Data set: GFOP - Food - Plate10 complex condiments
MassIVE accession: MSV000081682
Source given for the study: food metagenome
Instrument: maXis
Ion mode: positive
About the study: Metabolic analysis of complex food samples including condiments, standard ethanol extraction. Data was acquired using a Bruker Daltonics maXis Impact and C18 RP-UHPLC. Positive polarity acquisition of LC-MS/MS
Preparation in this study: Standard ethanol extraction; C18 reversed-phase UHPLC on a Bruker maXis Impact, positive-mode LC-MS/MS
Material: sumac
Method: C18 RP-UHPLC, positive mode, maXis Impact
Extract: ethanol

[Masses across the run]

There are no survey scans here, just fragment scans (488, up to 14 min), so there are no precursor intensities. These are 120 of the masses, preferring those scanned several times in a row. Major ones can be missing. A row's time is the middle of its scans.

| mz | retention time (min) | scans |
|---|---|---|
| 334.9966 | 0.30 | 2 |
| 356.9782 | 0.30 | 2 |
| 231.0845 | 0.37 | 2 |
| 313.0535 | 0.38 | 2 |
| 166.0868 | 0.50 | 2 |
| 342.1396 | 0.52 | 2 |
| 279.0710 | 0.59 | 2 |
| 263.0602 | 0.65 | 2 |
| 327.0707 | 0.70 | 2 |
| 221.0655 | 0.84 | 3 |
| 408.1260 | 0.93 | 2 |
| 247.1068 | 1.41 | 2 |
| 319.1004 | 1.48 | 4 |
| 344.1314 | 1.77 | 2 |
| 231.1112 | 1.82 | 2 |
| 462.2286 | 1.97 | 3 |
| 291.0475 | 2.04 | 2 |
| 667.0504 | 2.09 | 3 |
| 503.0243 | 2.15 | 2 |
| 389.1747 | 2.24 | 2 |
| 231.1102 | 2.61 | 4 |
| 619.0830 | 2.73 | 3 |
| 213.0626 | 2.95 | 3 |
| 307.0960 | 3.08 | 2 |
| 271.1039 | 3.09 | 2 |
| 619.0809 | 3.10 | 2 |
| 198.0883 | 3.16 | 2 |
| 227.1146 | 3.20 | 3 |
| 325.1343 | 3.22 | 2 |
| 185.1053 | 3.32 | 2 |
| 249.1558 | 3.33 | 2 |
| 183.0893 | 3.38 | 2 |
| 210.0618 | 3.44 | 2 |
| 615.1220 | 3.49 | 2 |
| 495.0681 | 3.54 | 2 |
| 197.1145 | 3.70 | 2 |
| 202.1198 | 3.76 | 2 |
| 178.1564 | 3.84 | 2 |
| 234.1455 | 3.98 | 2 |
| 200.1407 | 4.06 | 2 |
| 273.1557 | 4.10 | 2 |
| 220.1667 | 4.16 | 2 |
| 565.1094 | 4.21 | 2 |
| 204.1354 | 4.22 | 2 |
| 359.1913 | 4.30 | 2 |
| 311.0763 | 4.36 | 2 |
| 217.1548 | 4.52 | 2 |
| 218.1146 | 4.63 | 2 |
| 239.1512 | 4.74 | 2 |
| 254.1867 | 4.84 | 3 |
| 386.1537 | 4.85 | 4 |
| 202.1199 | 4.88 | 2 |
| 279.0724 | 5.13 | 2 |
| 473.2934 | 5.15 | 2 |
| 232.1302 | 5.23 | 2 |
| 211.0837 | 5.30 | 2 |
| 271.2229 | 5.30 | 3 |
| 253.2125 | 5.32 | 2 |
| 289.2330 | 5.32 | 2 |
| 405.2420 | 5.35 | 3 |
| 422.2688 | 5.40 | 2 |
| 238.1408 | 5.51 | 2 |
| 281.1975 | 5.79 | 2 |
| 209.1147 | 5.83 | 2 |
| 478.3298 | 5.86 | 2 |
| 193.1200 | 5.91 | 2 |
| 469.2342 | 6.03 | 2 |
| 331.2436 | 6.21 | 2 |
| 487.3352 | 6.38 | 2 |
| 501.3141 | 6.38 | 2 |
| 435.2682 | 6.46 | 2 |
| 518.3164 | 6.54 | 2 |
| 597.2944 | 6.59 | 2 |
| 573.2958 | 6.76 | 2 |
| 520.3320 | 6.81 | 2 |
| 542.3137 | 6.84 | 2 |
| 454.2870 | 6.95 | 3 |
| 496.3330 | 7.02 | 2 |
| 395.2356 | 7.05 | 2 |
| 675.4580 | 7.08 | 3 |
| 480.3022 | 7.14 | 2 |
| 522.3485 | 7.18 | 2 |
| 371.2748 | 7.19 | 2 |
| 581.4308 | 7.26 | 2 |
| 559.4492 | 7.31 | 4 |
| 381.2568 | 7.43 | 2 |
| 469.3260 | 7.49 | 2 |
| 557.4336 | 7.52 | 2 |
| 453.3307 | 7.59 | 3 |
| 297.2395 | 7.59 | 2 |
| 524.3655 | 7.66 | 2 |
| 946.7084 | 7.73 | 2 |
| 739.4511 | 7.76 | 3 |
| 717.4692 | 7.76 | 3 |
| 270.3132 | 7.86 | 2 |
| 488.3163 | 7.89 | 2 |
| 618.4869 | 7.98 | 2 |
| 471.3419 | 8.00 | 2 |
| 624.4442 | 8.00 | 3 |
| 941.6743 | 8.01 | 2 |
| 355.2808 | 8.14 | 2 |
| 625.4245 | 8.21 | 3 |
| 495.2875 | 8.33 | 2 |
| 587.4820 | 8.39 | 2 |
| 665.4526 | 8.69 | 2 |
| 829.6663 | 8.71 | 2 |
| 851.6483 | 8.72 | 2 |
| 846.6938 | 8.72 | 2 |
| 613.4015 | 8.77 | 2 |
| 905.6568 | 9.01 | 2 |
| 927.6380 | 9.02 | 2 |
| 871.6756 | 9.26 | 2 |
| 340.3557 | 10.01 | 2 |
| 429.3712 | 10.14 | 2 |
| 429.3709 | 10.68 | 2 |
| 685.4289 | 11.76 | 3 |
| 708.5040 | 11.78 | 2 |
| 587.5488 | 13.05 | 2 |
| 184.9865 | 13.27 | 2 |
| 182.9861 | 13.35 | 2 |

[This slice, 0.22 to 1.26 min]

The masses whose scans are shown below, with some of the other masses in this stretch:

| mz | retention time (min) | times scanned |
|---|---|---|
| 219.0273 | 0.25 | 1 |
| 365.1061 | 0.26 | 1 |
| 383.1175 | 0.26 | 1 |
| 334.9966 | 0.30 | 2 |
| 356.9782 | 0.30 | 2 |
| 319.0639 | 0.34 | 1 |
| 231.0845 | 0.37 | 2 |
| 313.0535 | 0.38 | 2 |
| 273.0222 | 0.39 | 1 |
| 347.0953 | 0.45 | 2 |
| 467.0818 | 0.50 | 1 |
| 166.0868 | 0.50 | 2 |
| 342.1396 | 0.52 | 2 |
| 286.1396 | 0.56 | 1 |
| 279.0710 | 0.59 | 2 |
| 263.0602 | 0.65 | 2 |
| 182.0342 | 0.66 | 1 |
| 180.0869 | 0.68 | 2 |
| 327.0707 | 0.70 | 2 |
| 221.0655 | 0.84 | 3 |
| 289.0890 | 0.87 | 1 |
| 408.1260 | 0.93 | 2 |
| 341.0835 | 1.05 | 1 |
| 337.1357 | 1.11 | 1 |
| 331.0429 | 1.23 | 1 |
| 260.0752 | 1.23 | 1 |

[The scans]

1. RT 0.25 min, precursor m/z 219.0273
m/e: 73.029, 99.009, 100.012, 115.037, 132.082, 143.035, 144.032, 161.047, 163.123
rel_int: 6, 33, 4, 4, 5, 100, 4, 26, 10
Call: Low-mass fragments fit 99.009 C4H3O3+, 73.029 C3H5O2+.

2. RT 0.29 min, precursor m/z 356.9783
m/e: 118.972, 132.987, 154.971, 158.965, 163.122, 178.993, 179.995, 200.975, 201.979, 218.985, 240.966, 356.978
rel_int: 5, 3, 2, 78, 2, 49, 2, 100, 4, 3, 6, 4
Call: Likely inorganic or metal-containing ion. Estimated probability 0.80.

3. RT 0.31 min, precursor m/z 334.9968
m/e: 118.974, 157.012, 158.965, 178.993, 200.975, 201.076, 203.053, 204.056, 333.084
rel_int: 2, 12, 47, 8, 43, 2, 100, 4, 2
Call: Likely inorganic or metal-containing ion. Estimated probability 0.80.

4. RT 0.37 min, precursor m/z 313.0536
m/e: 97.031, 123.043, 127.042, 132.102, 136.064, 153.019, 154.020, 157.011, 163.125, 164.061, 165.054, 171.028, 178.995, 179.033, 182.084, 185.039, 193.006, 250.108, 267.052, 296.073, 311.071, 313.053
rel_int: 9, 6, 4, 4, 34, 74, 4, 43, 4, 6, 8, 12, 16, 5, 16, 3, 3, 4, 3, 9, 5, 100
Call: Ranked ion formulas (unconfirmed): C9H17N2O6S2+, score 0.13.

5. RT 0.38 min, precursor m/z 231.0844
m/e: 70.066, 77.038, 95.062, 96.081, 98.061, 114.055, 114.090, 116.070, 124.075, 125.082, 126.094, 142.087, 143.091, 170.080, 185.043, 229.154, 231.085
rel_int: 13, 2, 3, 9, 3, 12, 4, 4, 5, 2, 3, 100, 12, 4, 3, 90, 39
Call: Low-mass fragments fit 114.055 C5H8NO2+, 96.081 C6H10N+, 70.066 C4H8N+.

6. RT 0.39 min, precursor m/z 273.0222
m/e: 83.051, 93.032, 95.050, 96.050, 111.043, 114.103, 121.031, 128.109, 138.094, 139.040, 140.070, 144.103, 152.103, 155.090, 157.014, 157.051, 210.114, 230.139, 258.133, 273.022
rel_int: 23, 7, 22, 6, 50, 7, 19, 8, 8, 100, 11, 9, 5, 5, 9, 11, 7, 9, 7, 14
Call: Ranked ion formulas (unconfirmed): C9H10ClN4O2S+, score 0.09.

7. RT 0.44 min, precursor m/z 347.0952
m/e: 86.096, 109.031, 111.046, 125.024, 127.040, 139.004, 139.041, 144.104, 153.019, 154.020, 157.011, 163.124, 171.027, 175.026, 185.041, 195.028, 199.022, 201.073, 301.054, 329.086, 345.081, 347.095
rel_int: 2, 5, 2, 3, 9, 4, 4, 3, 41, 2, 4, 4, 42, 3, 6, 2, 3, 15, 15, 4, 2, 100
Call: Precursor loses C2H6O to 301.054, C6H10O5 to 185.041. Best ion formula, uncertain: C12H20NaO10+. Estimated probability 0.63.

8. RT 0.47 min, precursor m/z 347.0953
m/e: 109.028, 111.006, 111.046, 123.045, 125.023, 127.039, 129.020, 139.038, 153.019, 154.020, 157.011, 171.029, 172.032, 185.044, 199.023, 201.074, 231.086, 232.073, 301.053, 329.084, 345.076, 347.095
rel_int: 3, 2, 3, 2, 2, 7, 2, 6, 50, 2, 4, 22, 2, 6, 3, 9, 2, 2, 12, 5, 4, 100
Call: Precursor loses H2O to 329.084, C2H6O to 301.053, C6H10O5 to 185.044. Best ion formula, uncertain: C12H20NaO10+. Estimated probability 0.63.

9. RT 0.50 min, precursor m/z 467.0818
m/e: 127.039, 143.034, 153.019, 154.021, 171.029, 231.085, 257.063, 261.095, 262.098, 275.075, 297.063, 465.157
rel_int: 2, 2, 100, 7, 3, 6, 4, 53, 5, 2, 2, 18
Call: Tentatively O=C(OCC1OC(OC(=O)c2cc(O)c(O)c(O)c2)C(O)C(O)C1O)c1cc(O)c(O)c(O)c1 or a related isomer (C20H20O14, [M+H-H2O]+). Estimated probability 0.62.
Chance of each structure for C20H20O14 [M+H-H2O]+:
O=C(OCC1OC(OC(=O)c2cc(O)c(O)c(O)c2)C(O)C(O)C1O)c1cc(O)c(O)c(O)c1 (27%)
O=C(OCC1OC(O)C(O)C(OC(=O)c2cc(O)c(O)c(O)c2)C1O)c1cc(O)c(O)c(O)c1 (4%)
other (69%)

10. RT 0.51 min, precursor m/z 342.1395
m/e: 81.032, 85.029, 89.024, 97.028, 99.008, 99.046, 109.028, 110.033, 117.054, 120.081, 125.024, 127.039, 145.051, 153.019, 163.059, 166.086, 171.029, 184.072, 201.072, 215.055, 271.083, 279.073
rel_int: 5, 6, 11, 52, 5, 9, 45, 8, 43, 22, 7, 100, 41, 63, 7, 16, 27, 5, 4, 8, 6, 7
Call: Best ion formula, uncertain: C12H24NO10+. This scan alone may not settle the call. Estimated probability 0.77.

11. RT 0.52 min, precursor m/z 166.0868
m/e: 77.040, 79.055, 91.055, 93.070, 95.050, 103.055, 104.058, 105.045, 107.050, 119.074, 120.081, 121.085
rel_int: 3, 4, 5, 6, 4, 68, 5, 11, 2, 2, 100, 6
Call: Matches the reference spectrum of Phenylalanine. Formula C9H11NO2, ion [M+H]+, structure NC(Cc1ccccc1)C(=O)O. Class: Organic acids and derivatives > Carboxylic acids and derivatives.

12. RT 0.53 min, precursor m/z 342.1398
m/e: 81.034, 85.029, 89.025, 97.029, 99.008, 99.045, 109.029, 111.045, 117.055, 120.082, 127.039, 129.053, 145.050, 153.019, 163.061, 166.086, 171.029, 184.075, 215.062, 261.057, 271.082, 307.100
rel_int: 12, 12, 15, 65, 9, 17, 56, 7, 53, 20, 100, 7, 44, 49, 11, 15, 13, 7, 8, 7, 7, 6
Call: Peaks explained: 153.019 C7H5O4+, 145.050 C6H9O4+, 127.039 C6H7O3+, 117.055 C5H9O3+, 109.029 C6H5O2+, 97.029 C5H5O2+. Best ion formula, uncertain: C12H24NO10+. Estimated probability 0.79.

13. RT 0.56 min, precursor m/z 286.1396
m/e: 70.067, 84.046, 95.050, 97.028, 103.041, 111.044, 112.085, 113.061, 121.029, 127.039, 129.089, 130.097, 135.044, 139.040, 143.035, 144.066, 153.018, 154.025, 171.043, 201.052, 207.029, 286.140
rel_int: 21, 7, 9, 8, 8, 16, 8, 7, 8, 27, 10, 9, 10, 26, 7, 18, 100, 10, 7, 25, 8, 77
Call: Low-mass fragments fit 144.066 C6H10NO3+, 139.040 C7H7O3+, 111.044 C6H7O2+, 95.050 C6H7O+. Ranked ion formulas (unconfirmed): C12H20N3O5+, score 0.23.

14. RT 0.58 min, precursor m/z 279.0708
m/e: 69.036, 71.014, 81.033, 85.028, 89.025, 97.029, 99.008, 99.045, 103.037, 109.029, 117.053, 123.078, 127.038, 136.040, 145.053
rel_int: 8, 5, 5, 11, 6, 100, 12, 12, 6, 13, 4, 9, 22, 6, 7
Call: Assigned product ions: 127.038 C6H7O3+, 109.029 C6H5O2+, 99.008 C4H3O3+, 97.029 C5H5O2+. Composition C10H15O9+; not identified further. Estimated probability 0.99.

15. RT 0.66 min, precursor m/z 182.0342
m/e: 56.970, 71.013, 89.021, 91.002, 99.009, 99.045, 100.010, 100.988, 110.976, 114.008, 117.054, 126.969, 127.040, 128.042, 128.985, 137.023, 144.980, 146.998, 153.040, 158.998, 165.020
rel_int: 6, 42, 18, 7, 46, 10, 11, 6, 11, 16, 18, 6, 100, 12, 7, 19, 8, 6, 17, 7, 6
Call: Low-mass fragments fit 117.054 C5H9O3+, 71.013 C3H3O2+.

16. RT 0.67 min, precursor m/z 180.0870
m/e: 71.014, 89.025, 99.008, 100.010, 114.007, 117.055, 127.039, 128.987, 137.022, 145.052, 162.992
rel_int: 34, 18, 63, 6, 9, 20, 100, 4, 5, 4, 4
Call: C6H14NO5+; most likely C6H10O5 as [M+NH4]+. No structure assigned. Estimated probability 0.98.
Chance of each structure for C6H10O5 [M+NH4]+:
4-ethoxy-3-hydroxy-4-oxobutanoic acid, CCOC(=O)C(O)CC(=O)O (10%)
4-ethoxy-2-hydroxy-4-oxobutanoic acid, CCOC(=O)CC(O)C(=O)O (7%)
ethyl (2S,3R)-2,3-dihydroxy-4-oxobutanoate, CCOC(=O)C(O)C(O)C=O (4%)
other (79%)

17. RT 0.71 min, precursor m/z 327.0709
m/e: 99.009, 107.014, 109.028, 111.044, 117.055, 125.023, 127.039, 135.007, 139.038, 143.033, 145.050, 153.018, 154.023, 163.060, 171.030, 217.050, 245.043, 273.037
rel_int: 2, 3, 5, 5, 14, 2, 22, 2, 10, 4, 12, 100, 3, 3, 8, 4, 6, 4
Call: C14H15O9+; most likely C14H14O9 as [M+H]+. No structure assigned. Estimated probability 0.93.

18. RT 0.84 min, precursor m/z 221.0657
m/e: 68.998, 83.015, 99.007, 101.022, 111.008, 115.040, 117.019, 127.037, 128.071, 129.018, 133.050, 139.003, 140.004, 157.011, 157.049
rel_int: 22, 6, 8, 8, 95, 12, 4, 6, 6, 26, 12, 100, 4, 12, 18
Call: C8H13O7+; most likely C8H12O7 as [M+H]+. No structure assigned. Estimated probability 0.99. Class: Carboxylic acids and derivatives.
Chance of each structure for C8H12O7 [M+H]+:
2-(2-ethoxy-2-oxoethyl)-2-hydroxybutanedioic acid, CCOC(=O)CC(O)(CC(=O)O)C(=O)O (40%)
Citronensauredimethylester, COC(=O)CC(O)(CC(=O)OC)C(=O)O (4%)
3-ethoxycarbonyl-3-hydroxypentanedioic acid, CCOC(=O)C(O)(CC(=O)O)CC(=O)O (3%)
other (53%)

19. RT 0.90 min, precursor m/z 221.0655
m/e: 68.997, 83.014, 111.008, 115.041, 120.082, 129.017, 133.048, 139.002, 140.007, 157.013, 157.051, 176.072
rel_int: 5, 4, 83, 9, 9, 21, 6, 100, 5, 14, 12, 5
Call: C8H13O7+; most likely C8H12O7 as [M+H]+. No structure assigned. Estimated probability 0.99. Class: Carboxylic acids and derivatives.
Chance of each structure for C8H12O7 [M+H]+:
2-(2-ethoxy-2-oxoethyl)-2-hydroxybutanedioic acid, CCOC(=O)CC(O)(CC(=O)O)C(=O)O (40%)
Citronensauredimethylester, COC(=O)CC(O)(CC(=O)OC)C(=O)O (4%)
3-ethoxycarbonyl-3-hydroxypentanedioic acid, CCOC(=O)C(O)(CC(=O)O)CC(=O)O (3%)
other (53%)

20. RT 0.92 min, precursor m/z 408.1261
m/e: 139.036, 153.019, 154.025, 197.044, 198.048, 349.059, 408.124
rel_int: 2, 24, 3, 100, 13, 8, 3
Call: Fragments: 197.044 C9H9O5+, 153.019 C7H5O4+. C19H22NO9+; most likely C19H22NO9 as [M]+. No structure assigned. Estimated probability 0.85. Class: Depsides and depsidones.
Chance of each structure for C19H22NO9 [M]+:
C[N+](C)(C)CCOC(=O)c1cc(O)c(O)c(OC(=O)c2cc(O)c(O)c(O)c2)c1 (in silico) (12%)
C[N+](C)(C)CCOC(=O)c1cc(O)c(OC(=O)c2cc(O)c(O)c(O)c2)c(O)c1 (in silico) (6%)
other (82%)

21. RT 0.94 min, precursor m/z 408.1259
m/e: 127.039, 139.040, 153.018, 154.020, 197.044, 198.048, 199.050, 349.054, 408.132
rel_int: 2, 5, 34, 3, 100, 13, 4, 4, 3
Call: C19H22NO9+; most likely C19H22NO9 as [M]+. No structure assigned. Estimated probability 0.84. Class: Depsides and depsidones.
Chance of each structure for C19H22NO9 [M]+:
C[N+](C)(C)CCOC(=O)c1cc(O)c(O)c(OC(=O)c2cc(O)c(O)c(O)c2)c1 (in silico) (12%)
C[N+](C)(C)CCOC(=O)c1cc(O)c(OC(=O)c2cc(O)c(O)c(O)c2)c(O)c1 (in silico) (6%)
other (82%)

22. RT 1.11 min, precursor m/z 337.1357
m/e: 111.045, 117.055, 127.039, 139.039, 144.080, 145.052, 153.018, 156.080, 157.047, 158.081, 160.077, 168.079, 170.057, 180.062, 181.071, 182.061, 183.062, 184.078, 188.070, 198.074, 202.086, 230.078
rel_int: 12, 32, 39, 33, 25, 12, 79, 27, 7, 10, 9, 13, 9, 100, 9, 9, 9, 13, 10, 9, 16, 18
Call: Low-mass fragments fit 156.080 C11H10N+, 144.080 C10H10N+, 139.039 C7H7O3+, 117.055 C5H9O3+, 111.045 C6H7O2+.

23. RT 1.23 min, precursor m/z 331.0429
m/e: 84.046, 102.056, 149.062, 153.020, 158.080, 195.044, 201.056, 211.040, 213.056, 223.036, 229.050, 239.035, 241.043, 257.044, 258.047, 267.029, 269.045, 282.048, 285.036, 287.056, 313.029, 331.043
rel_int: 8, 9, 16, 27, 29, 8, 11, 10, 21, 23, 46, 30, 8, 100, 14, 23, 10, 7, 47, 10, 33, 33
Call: Precursor loses CH2O2 to 285.036, C2H2O3 to 257.044. Low-mass fragments fit 102.056 C4H8NO2+.

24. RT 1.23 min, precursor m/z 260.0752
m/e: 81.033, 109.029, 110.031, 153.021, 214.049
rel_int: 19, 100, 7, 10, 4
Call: Low-mass fragments fit 109.029 C6H5O2+. Ranked ion formulas (unconfirmed): C14H14NO2S+, score 0.08.

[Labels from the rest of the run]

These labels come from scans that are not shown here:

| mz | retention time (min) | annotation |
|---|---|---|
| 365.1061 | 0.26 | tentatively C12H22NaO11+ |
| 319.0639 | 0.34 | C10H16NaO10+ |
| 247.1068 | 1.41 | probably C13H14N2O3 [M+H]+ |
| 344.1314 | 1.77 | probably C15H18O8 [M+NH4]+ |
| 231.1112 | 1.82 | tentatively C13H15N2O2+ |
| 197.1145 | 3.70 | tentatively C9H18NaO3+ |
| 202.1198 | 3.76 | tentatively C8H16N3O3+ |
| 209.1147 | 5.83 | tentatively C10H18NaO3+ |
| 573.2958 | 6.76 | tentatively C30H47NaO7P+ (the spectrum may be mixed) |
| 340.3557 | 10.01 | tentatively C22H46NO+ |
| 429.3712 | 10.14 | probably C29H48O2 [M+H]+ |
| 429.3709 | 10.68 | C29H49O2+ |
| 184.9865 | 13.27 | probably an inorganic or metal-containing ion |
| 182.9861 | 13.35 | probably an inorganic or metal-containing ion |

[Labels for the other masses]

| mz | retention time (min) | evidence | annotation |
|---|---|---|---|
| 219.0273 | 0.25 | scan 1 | unlabelled |
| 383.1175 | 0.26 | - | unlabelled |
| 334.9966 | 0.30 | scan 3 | probably an inorganic or metal-containing ion |
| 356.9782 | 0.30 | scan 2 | probably an inorganic or metal-containing ion |
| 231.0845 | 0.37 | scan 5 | unlabelled |
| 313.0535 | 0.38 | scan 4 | unlabelled |
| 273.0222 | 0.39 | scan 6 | unlabelled |
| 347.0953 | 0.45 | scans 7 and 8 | tentatively C12H20NaO10+ |
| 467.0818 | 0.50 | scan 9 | tentatively O=C(OCC1OC(OC(=O)c2cc(O)c(O)c(O)c2)C(O)C(O)C1O)c1cc(O)c(O)c(O)c1 or an isomer, C20H20O14 [M+H-H2O]+ |
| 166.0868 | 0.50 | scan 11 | putatively Phenylalanine, C9H11NO2 [M+H]+ |
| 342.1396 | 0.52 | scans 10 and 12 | tentatively C12H24NO10+ |
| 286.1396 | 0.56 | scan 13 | unlabelled |
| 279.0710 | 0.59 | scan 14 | C10H15O9+ |
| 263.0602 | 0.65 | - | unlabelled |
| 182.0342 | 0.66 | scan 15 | unlabelled |
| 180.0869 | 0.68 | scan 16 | probably C6H10O5 [M+NH4]+ |
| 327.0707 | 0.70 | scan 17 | probably C14H14O9 [M+H]+ |
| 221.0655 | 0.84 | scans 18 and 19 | probably C8H12O7 [M+H]+ |
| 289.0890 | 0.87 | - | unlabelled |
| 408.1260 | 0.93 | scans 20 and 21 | probably C19H22NO9 [M]+ |
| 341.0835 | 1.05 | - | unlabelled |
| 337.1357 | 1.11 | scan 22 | unlabelled |
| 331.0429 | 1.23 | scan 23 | unlabelled |
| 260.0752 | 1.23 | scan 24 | unlabelled |
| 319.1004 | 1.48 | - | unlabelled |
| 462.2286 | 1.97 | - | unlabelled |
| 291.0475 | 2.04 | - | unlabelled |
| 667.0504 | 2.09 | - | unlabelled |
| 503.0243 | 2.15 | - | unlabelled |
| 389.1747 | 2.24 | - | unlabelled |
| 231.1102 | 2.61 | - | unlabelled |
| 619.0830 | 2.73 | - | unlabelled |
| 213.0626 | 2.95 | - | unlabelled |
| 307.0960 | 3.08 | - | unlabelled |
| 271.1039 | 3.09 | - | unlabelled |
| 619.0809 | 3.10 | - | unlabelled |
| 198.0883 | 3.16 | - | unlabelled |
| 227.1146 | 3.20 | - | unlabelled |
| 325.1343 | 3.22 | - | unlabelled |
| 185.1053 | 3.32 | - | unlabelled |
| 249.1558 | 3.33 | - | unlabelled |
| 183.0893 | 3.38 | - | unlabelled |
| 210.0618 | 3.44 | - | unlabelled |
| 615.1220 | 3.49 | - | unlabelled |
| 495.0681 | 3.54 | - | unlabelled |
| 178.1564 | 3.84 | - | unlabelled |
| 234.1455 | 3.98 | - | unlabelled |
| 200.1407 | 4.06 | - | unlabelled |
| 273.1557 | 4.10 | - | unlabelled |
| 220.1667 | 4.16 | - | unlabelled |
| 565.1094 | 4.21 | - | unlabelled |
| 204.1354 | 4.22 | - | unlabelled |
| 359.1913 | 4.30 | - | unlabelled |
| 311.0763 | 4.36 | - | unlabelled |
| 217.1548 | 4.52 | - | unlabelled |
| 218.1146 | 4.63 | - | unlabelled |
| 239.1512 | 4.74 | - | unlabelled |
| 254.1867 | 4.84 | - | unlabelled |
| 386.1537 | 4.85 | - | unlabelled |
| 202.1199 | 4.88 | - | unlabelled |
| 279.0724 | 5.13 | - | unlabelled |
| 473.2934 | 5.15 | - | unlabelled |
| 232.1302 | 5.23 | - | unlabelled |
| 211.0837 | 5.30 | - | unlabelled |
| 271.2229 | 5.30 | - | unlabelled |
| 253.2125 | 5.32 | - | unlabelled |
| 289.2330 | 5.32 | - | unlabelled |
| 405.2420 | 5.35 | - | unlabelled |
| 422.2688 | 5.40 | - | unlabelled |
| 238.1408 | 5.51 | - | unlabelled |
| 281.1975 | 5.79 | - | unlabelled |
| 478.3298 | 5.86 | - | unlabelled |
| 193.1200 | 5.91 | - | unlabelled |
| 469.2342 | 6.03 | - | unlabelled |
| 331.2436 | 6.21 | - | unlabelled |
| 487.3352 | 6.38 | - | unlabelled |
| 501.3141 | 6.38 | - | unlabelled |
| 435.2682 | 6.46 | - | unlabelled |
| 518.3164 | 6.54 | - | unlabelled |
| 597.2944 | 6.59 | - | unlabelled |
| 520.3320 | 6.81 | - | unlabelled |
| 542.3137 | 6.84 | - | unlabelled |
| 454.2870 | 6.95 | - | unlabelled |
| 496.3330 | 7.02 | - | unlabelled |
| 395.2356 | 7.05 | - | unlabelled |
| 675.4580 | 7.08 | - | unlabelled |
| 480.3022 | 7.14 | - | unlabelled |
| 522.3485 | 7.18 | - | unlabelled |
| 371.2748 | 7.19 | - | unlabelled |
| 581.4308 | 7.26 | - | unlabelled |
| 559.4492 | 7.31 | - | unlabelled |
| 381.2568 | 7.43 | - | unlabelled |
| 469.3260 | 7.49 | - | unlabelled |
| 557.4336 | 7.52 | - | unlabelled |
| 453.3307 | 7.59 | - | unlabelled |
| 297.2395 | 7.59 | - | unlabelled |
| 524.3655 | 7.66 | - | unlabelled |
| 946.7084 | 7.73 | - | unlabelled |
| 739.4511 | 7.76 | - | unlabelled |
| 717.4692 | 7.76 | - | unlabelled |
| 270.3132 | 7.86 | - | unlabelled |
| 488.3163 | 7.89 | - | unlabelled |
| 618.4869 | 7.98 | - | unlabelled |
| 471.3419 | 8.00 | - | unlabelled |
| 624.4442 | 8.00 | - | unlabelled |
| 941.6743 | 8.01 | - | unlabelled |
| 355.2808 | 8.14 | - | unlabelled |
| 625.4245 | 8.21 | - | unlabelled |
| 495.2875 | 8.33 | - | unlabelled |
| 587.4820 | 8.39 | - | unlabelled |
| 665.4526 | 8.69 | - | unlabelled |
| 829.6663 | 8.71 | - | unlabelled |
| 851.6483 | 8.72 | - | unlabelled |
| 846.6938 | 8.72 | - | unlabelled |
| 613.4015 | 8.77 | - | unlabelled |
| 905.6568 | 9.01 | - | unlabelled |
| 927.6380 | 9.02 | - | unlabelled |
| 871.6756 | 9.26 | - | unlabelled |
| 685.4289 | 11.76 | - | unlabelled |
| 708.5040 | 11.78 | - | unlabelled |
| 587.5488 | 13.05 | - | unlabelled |